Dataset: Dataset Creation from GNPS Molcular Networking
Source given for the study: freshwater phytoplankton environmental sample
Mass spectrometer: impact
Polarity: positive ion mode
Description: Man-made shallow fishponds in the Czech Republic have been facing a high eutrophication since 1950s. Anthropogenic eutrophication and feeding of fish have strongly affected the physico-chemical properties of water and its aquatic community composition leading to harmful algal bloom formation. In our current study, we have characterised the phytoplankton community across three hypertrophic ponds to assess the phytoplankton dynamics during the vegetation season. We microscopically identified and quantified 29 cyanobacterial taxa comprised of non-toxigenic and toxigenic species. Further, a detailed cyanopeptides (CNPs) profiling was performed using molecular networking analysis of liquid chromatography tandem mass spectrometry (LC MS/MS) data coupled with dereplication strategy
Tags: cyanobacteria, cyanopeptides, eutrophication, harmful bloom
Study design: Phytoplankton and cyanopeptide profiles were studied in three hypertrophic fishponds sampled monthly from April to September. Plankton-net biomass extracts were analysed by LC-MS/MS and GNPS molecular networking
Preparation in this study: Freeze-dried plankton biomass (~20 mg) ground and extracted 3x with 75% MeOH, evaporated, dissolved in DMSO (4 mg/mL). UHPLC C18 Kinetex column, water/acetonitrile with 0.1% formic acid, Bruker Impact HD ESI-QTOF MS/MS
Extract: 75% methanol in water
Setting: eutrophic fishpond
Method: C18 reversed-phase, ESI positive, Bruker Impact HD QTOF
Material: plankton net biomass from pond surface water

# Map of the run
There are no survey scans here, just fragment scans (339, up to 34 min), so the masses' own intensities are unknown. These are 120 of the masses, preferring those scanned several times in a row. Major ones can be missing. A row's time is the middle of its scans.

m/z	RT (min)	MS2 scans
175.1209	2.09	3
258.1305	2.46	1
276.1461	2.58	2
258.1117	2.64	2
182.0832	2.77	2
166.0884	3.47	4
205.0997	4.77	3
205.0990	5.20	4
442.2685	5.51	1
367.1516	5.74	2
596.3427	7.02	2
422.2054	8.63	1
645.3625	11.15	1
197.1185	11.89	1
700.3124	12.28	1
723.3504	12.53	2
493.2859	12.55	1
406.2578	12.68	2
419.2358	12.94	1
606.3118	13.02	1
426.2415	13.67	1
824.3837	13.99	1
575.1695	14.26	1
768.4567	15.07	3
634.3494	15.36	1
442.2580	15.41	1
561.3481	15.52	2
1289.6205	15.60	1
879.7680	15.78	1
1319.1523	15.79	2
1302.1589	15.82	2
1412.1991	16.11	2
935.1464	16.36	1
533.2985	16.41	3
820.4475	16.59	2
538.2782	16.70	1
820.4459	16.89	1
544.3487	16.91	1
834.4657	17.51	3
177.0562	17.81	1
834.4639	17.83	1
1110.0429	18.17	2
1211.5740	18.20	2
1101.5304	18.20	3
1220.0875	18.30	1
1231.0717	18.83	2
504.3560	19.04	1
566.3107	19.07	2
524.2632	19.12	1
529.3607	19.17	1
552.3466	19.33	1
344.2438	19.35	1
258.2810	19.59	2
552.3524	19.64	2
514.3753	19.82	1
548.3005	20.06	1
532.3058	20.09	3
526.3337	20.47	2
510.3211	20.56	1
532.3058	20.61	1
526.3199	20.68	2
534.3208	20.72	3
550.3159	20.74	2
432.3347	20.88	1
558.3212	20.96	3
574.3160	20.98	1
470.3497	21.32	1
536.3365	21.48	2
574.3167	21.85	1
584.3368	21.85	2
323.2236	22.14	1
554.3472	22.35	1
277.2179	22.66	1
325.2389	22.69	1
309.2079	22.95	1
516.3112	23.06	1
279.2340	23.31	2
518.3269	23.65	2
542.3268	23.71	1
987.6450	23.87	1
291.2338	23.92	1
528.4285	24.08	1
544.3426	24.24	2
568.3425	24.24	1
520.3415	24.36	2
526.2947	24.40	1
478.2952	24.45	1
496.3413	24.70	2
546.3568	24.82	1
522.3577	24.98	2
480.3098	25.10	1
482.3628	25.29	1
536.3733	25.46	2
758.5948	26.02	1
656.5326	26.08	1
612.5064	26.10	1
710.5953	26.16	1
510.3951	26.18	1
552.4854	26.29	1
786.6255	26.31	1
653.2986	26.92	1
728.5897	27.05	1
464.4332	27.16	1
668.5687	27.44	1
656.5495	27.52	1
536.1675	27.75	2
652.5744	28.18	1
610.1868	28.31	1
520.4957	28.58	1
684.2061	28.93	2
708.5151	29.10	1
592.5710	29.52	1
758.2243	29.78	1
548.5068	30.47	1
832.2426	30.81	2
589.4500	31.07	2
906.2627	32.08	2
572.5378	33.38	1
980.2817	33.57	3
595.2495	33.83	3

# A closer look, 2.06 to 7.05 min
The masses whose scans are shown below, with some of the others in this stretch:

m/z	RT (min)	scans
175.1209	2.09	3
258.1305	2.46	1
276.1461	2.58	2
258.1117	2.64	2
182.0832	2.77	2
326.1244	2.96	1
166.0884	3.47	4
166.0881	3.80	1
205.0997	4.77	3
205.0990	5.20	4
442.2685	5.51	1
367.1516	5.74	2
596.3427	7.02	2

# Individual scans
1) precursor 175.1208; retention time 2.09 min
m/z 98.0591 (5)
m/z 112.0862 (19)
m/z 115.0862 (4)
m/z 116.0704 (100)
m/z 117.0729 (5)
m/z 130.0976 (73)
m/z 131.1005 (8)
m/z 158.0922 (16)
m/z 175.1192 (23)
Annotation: Arginine, NC(N)=NCCCC(N)C(=O)O; C6H14N4O2, [M+H]+. No standard was run. Estimated probability 0.90. Likely class: Carboxylic acids and derivatives.
Ranked candidates for C6H14N4O2 [M+H]+: Arginine, NC(N)=NCCCC(N)C(=O)O 90% | other 10%
Peak assignments: m/z 98.0591 C5H8NO+ (loss of CH7N3O) | m/z 112.0862 C5H10N3+ (loss of CH5NO2) | m/z 115.0862 C5H11N2O+ (loss of CH4N2O) | m/z 116.0704 C5H10NO2+ (*CCCC(N)C(=O)O) | m/z 130.0976 C5H12N3O+ (loss of CH3NO) | m/z 158.0922 C6H12N3O2+ (loss of NH3) | m/z 175.1192 C6H15N4O2+ (precursor)

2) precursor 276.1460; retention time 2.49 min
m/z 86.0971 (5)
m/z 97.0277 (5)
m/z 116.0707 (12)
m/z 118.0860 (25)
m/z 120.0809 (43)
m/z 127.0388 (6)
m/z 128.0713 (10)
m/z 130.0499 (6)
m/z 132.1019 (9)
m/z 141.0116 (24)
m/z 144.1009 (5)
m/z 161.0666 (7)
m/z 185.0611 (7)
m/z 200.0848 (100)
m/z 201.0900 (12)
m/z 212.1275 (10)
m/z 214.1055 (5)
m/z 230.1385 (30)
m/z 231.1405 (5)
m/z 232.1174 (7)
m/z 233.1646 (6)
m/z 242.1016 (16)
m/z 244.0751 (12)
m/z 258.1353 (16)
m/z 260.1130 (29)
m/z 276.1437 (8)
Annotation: Best ion formula, uncertain: C12H22NO6+. This spectrum alone may not be enough to confirm it. Estimated probability 0.62.
Peak assignments: m/z 86.0971 C5H12N+ (loss of C7H10O6) | m/z 97.0277 C5H5O2+ (loss of C7H17NO4) | m/z 116.0707 C5H10NO2+ (loss of C7H12O4) | m/z 118.0860 C5H12NO2+ (loss of C7H10O4) | m/z 120.0809 C8H10N+ | m/z 127.0388 C6H7O3+ (loss of C6H15NO3) | m/z 128.0713 C6H10NO2+ (loss of C6H12O4) | m/z 130.0499 C5H8NO3+ (loss of C7H14O3) | m/z 132.1019 C6H14NO2+ (loss of C6H8O4) | m/z 144.1009 C7H14NO2+ (loss of C5H8O4) | m/z 212.1275 C11H18NO3+ (loss of CH2O2 + H2O) | m/z 214.1055 C10H16NO4+ (loss of C2H6O2) | m/z 230.1385 C11H20NO4+ (loss of CH2O2) | m/z 232.1174 C10H18NO5+ (loss of C2H4O) | m/z 242.1016 C11H16NO5+ | m/z 258.1353 C12H20NO5+ (loss of H2O) | m/z 260.1130 C11H18NO6+ (loss of CH4) | m/z 276.1437 C12H22NO6+ (precursor)

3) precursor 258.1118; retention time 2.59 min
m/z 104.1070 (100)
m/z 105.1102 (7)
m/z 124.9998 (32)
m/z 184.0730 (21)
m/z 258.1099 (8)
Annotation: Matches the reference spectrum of Glycero-3-phosphocholine. Formula C8H20NO6P, ion [M+H]+, structure C[N+](C)(C)CCOP(=O)([O-])OCC(O)CO. Belongs to Glycerophospholipids.
Peak assignments: m/z 104.1070 C5H14NO+ (loss of C3H7O5P) | m/z 124.9998 C2H6O4P+ (loss of C6H15NO2) | m/z 258.1099 C8H21NO6P+ (precursor)

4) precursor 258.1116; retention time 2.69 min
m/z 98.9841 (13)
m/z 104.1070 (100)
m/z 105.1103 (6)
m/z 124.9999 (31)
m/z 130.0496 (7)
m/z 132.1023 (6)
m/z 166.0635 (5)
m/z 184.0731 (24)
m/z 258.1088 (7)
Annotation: C8H20NO6P, seen as [M+H]+. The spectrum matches Glycero-3-phosphocholine, C[N+](C)(C)CCOP(=O)([O-])OCC(O)CO (MSI level 2). Compound class: Lipids and lipid-like molecules > Glycerophospholipids.
Peak assignments: m/z 98.9841 H4O4P+ (loss of C8H17NO2) | m/z 104.1070 C5H14NO+ (loss of C3H7O5P) | m/z 124.9999 C2H6O4P+ (loss of C6H15NO2) | m/z 166.0635 C5H13NO3P+ (loss of C3H8O3) | m/z 258.1088 C8H21NO6P+ (precursor)

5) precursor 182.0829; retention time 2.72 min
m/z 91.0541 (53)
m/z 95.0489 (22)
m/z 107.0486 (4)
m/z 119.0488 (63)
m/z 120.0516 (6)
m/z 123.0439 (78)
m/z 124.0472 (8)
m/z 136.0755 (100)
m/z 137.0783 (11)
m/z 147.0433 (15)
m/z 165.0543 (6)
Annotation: Putatively Tyrosine (C9H11NO3, [M+H]+): NC(Cc1ccc(O)cc1)C(=O)O. Class: Organic acids and derivatives > Carboxylic acids and derivatives.
Peak assignments: m/z 91.0541 C7H7+ (loss of C2H5NO3) | m/z 95.0489 C6H7O+ (loss of C3H5NO2) | m/z 119.0488 C8H7O+ (loss of CH5NO2) | m/z 123.0439 C7H7O2+ (loss of C2H5NO) | m/z 136.0755 C8H10NO+ (loss of CH2O2) | m/z 147.0433 C9H7O2+ (loss of H2O + NH3)

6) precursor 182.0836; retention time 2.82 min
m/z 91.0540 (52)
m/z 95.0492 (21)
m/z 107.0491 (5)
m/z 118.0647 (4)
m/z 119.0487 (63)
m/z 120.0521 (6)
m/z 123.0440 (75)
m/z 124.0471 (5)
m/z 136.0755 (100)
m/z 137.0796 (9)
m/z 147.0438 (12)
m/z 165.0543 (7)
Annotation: Tyrosine, NC(Cc1ccc(O)cc1)C(=O)O; C9H11NO3, [M+H]+. No standard was run. Estimated probability 0.91. Likely class: Carboxylic acids and derivatives.
Ranked candidates for C9H11NO3 [M+H]+: Tyrosine, NC(Cc1ccc(O)cc1)C(=O)O 91% | other 9%
Peak assignments: m/z 91.0540 C7H7+ benzyl/tropylium | m/z 95.0492 C6H7O+ (*c1ccc(O)cc1) | m/z 107.0491 C7H7O+ hydroxybenzyl | m/z 118.0647 C8H8N+ (loss of CH2O2 + H2O) | m/z 119.0487 C8H7O+ (loss of CH5NO2) | m/z 123.0440 C7H7O2+ (loss of C2H5NO) | m/z 136.0755 C8H10NO+ tyrosine immonium | m/z 147.0438 C9H7O2+ (loss of H2O + NH3) | m/z 165.0543 C9H9O3+ (loss of NH3)

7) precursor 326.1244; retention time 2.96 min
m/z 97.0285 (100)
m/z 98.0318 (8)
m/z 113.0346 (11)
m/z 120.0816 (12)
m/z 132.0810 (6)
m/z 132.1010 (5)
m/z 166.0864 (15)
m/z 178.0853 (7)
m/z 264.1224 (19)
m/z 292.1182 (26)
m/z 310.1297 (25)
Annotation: Candidate ion formulas, none certain: C15H20NO7+ 0.82. Assuming C15H20NO7+: peaks explained: 264.1224 C14H18NO4+, 178.0853 C10H12NO2+, 166.0864 C9H12NO2+, 132.1010 C6H14NO2+, 132.0810 C9H10N+, 120.0816 C8H10N+, 97.0285 C5H5O2+.

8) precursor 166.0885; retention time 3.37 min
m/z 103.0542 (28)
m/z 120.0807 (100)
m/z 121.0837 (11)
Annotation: Phenylalanine, NC(Cc1ccccc1)C(=O)O; C9H11NO2, [M+H]+. No standard was run. Estimated probability 0.94. Likely class: Carboxylic acids and derivatives.
Ranked candidates for C9H11NO2 [M+H]+: Phenylalanine, NC(Cc1ccccc1)C(=O)O 94% | other 6%
Peak assignments: m/z 103.0542 C8H7+ (loss of CH5NO2) | m/z 120.0807 C8H10N+ phenylalanine immonium

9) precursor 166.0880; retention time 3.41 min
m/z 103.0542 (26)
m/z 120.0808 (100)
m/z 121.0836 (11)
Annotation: Neutral formula C9H11NO2 ([M+H]+); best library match Phenylalanine, SMILES NC(Cc1ccccc1)C(=O)O. (Organic acids and derivatives > Carboxylic acids and derivatives).
Peak assignments: m/z 103.0542 C8H7+ (loss of CH5NO2) | m/z 120.0808 C8H10N+ (loss of CH2O2)

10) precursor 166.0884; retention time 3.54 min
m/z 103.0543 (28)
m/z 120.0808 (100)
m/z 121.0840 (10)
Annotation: Phenylalanine, NC(Cc1ccccc1)C(=O)O; C9H11NO2, [M+H]+. No standard was run. Estimated probability 0.94. Likely class: Carboxylic acids and derivatives.
Ranked candidates for C9H11NO2 [M+H]+: Phenylalanine, NC(Cc1ccccc1)C(=O)O 94% | other 6%
Peak assignments: m/z 103.0543 C8H7+ (loss of CH5NO2) | m/z 120.0808 C8H10N+ phenylalanine immonium

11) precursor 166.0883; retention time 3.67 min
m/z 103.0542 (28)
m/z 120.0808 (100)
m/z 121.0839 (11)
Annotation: Phenylalanine, NC(Cc1ccccc1)C(=O)O; C9H11NO2, [M+H]+. No standard was run. Estimated probability 0.94. Likely class: Carboxylic acids and derivatives.
Ranked candidates for C9H11NO2 [M+H]+: Phenylalanine, NC(Cc1ccccc1)C(=O)O 94% | other 6%
Peak assignments: m/z 103.0542 C8H7+ (loss of CH5NO2) | m/z 120.0808 C8H10N+ phenylalanine immonium

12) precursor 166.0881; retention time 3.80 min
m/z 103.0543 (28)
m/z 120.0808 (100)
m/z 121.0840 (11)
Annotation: C9H11NO2, seen as [M+H]+. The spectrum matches Phenylalanine, NC(Cc1ccccc1)C(=O)O (MSI level 2). Class: Organic acids and derivatives / Carboxylic acids and derivatives.
Peak assignments: m/z 103.0543 C8H7+ (loss of CH5NO2) | m/z 120.0808 C8H10N+ (loss of CH2O2)

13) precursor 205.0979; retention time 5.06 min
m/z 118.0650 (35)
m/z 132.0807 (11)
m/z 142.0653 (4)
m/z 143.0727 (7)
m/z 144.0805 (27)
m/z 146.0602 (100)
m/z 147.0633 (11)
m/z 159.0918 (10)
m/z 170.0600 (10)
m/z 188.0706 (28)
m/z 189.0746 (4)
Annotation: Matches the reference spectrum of Tryptophan. Formula C11H12N2O2, ion [M+H]+, structure C(N)(Cc1c[nH]c2ccccc12)C(=O)O. Class: Organoheterocyclic compounds > Indoles and derivatives.
Peak assignments: m/z 118.0650 C8H8N+ (*c1c[nH]c2ccccc12) | m/z 132.0807 C9H10N+ (*Cc1c[nH]c2ccccc12) | m/z 142.0653 C10H8N+ (loss of CH5NO2) | m/z 144.0805 C10H10N+ (loss of CH3NO2) | m/z 146.0602 C9H8NO+ (loss of C2H5NO) | m/z 159.0918 C10H11N2+ tryptophan immonium | m/z 170.0600 C11H8NO+ (loss of H2O + NH3) | m/z 188.0706 C11H10NO2+ (loss of NH3)

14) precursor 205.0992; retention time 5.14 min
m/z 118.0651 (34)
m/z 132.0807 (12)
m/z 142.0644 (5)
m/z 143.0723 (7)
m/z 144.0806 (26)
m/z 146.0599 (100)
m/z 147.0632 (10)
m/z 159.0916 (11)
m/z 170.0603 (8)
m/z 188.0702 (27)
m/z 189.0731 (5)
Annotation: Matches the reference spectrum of Tryptophan. Formula C11H12N2O2, ion [M+H]+, structure NC(Cc1c[nH]c2ccccc12)C(=O)O. Compound class: Indoles and derivatives.
Peak assignments: m/z 118.0651 C8H8N+ (*c1c[nH]c2ccccc12) | m/z 132.0807 C9H10N+ (*Cc1c[nH]c2ccccc12) | m/z 142.0644 C10H8N+ (loss of CH5NO2) | m/z 144.0806 C10H10N+ (loss of CH3NO2) | m/z 146.0599 C9H8NO+ (loss of C2H5NO) | m/z 159.0916 C10H11N2+ tryptophan immonium | m/z 170.0603 C11H8NO+ (loss of H2O + NH3) | m/z 188.0702 C11H10NO2+ (loss of NH3)

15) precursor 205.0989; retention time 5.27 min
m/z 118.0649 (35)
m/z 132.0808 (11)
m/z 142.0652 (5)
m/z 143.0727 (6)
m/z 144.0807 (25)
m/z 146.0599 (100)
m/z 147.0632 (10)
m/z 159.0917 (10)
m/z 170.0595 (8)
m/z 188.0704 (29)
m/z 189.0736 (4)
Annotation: Level 2: Tryptophan | C11H12N2O2 | [M+H]+ | NC(Cc1c[nH]c2ccccc12)C(=O)O. (Organoheterocyclic compounds / Indoles and derivatives).
Peak assignments: m/z 118.0649 C8H8N+ (*c1c[nH]c2ccccc12) | m/z 132.0808 C9H10N+ (*Cc1c[nH]c2ccccc12) | m/z 142.0652 C10H8N+ (loss of CH5NO2) | m/z 144.0807 C10H10N+ (loss of CH3NO2) | m/z 146.0599 C9H8NO+ (loss of C2H5NO) | m/z 159.0917 C10H11N2+ tryptophan immonium | m/z 170.0595 C11H8NO+ (loss of H2O + NH3) | m/z 188.0704 C11H10NO2+ (loss of NH3)

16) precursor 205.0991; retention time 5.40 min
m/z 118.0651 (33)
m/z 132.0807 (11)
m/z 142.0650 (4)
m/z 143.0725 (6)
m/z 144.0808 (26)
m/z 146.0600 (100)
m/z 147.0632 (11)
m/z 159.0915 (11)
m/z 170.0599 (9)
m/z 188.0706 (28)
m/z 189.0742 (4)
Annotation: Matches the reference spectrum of Tryptophan. Formula C11H12N2O2, ion [M+H]+, structure NC(Cc1c[nH]c2ccccc12)C(=O)O. Belongs to Indoles and derivatives.
Peak assignments: m/z 118.0651 C8H8N+ (*c1c[nH]c2ccccc12) | m/z 132.0807 C9H10N+ (*Cc1c[nH]c2ccccc12) | m/z 142.0650 C10H8N+ (loss of CH5NO2) | m/z 144.0808 C10H10N+ (loss of CH3NO2) | m/z 146.0600 C9H8NO+ (loss of C2H5NO) | m/z 159.0915 C10H11N2+ tryptophan immonium | m/z 170.0599 C11H8NO+ (loss of H2O + NH3) | m/z 188.0706 C11H10NO2+ (loss of NH3)

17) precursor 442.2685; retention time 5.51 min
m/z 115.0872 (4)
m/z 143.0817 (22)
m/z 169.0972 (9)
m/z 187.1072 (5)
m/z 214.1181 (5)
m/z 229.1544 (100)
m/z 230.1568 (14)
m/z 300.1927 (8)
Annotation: C20H36N5O6+; most likely C20H35N5O6 as [M+H]+. No structure assigned. Estimated probability 0.85. Likely class: Polypeptides.
Ranked candidates for C20H35N5O6 [M+H]+: CC(C)CC(NC(=O)C1CCCN1C(=O)C(C)NC(=O)C(C)NC(=O)C(C)N)C(=O)O (in silico) 9% | CCC(C)C(NC(=O)C1CCCN1C(=O)C(C)NC(=O)C(C)NC(=O)C(C)N)C(=O)O (in silico) 4% | other 87%
Peak assignments: m/z 115.0872 C5H11N2O+ | m/z 143.0817 C6H11N2O2+ | m/z 169.0972 C8H13N2O2+ | m/z 187.1072 C8H15N2O3+ | m/z 214.1181 C9H16N3O3+ | m/z 229.1544 C11H21N2O3+ | m/z 300.1927 C14H26N3O4+ (loss of C6H10N2O2)

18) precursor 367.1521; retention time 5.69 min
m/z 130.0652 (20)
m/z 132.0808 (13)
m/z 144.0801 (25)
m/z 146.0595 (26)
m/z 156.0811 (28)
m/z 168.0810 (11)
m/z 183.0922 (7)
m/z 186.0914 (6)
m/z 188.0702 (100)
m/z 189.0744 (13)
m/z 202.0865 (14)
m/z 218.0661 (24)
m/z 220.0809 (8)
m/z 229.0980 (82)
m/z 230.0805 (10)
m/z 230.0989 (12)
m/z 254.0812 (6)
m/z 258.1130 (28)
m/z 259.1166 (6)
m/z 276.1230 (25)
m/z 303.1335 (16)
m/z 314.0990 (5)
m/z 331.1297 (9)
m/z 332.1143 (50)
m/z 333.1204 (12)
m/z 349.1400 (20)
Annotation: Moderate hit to 1-beta-D-Glucopyranosyl-L-tryptophan, NC(Cc1cn(C2OC(CO)C(O)C(O)C2O)c2ccccc12)C(=O)O; C17H22N2O7 as [M+H]+. The formula is firmer than the structure. Compound class: Nucleosides, nucleotides, and analogues / Nucleoside and nucleotide analogues.
Peak assignments: m/z 130.0652 C9H8N+ | m/z 132.0808 C9H10N+ | m/z 144.0801 C10H10N+ | m/z 146.0595 C9H8NO+ | m/z 156.0811 C11H10N+ | m/z 168.0810 C12H10N+ (loss of C5H13NO7) | m/z 183.0922 C12H11N2+ (loss of C5H12O7) | m/z 186.0914 C12H12NO+ (loss of C5H11NO6) | m/z 188.0702 C11H10NO2+ (loss of C6H13NO5) | m/z 202.0865 C12H12NO2+ (loss of C5H11NO5) | m/z 218.0661 C8H12NO6+ (loss of C9H11NO) | m/z 220.0809 C8H14NO6+ (loss of C9H9NO) | m/z 229.0980 C13H13N2O2+ (loss of C4H10O5) | m/z 230.0805 C13H12NO3+ (loss of C4H11NO4) | m/z 258.1130 C15H16NO3+ (loss of C2H7NO4) | m/z 276.1230 C15H18NO4+ (loss of C2H5NO3) | m/z 303.1335 C16H19N2O4+ (loss of CH2O2 + H2O) | m/z 332.1143 C17H18NO6+ (loss of H2O + NH3)

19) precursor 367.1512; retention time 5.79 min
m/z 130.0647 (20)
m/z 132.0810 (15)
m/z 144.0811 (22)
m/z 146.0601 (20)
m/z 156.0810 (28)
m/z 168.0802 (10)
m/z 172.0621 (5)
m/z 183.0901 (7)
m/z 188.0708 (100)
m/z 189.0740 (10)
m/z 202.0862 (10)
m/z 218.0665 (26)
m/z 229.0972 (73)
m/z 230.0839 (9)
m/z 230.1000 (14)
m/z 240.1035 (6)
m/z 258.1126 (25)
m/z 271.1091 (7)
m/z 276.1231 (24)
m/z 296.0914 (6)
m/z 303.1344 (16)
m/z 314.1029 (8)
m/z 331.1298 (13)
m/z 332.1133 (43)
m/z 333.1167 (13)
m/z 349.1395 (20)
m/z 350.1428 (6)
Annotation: Level 3: C17H22N2O7 | [M+H]+ | 1-beta-D-Glucopyranosyl-L-tryptophan or isomer | NC(Cc1cn(C2OC(CO)C(O)C(O)C2O)c2ccccc12)C(=O)O. (Nucleosides, nucleotides, and analogues > Nucleoside and nucleotide analogues).
Peak assignments: m/z 130.0647 C9H8N+ | m/z 132.0810 C9H10N+ | m/z 144.0811 C10H10N+ | m/z 146.0601 C9H8NO+ | m/z 156.0810 C11H10N+ | m/z 168.0802 C12H10N+ (loss of C5H13NO7) | m/z 183.0901 C12H11N2+ (loss of C5H12O7) | m/z 188.0708 C11H10NO2+ (loss of C6H13NO5) | m/z 202.0862 C12H12NO2+ (loss of C5H11NO5) | m/z 218.0665 C8H12NO6+ (loss of C9H11NO) | m/z 229.0972 C13H13N2O2+ (loss of C4H10O5) | m/z 240.1035 C15H14NO2+ | m/z 258.1126 C15H16NO3+ (loss of C2H7NO4) | m/z 276.1231 C15H18NO4+ (loss of C2H5NO3) | m/z 303.1344 C16H19N2O4+ (loss of CH2O2 + H2O) | m/z 314.1029 C17H16NO5+ (loss of 2 H2O + NH3) | m/z 332.1133 C17H18NO6+ (loss of H2O + NH3)

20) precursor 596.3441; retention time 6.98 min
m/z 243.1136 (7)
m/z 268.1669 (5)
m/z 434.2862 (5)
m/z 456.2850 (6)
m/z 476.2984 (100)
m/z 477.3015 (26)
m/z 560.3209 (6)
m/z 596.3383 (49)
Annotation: Candidate ion formulas, none certain: C29H51NNaO10+ 0.08.

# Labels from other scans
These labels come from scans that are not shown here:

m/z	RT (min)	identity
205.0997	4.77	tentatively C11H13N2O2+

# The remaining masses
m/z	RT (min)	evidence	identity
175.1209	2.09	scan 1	Arginine, C6H14N4O2 [M+H]+
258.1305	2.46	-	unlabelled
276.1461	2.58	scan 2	tentatively C12H22NO6+
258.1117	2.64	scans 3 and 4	putatively Glycero-3-phosphocholine, C8H20NO6P [M+H]+
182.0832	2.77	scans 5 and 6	putatively Tyrosine, C9H11NO3 [M+H]+
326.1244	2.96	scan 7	unlabelled
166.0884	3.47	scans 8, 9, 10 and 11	Phenylalanine, C9H11NO2 [M+H]+
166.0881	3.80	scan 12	putatively Phenylalanine, C9H11NO2 [M+H]+
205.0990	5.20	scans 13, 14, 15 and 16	putatively Tryptophan, C11H12N2O2 [M+H]+
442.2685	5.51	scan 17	probably C20H35N5O6 [M+H]+
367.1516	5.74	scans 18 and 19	tentatively 1-beta-D-Glucopyranosyl-L-tryptophan or an isomer, C17H22N2O7 [M+H]+
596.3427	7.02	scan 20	unlabelled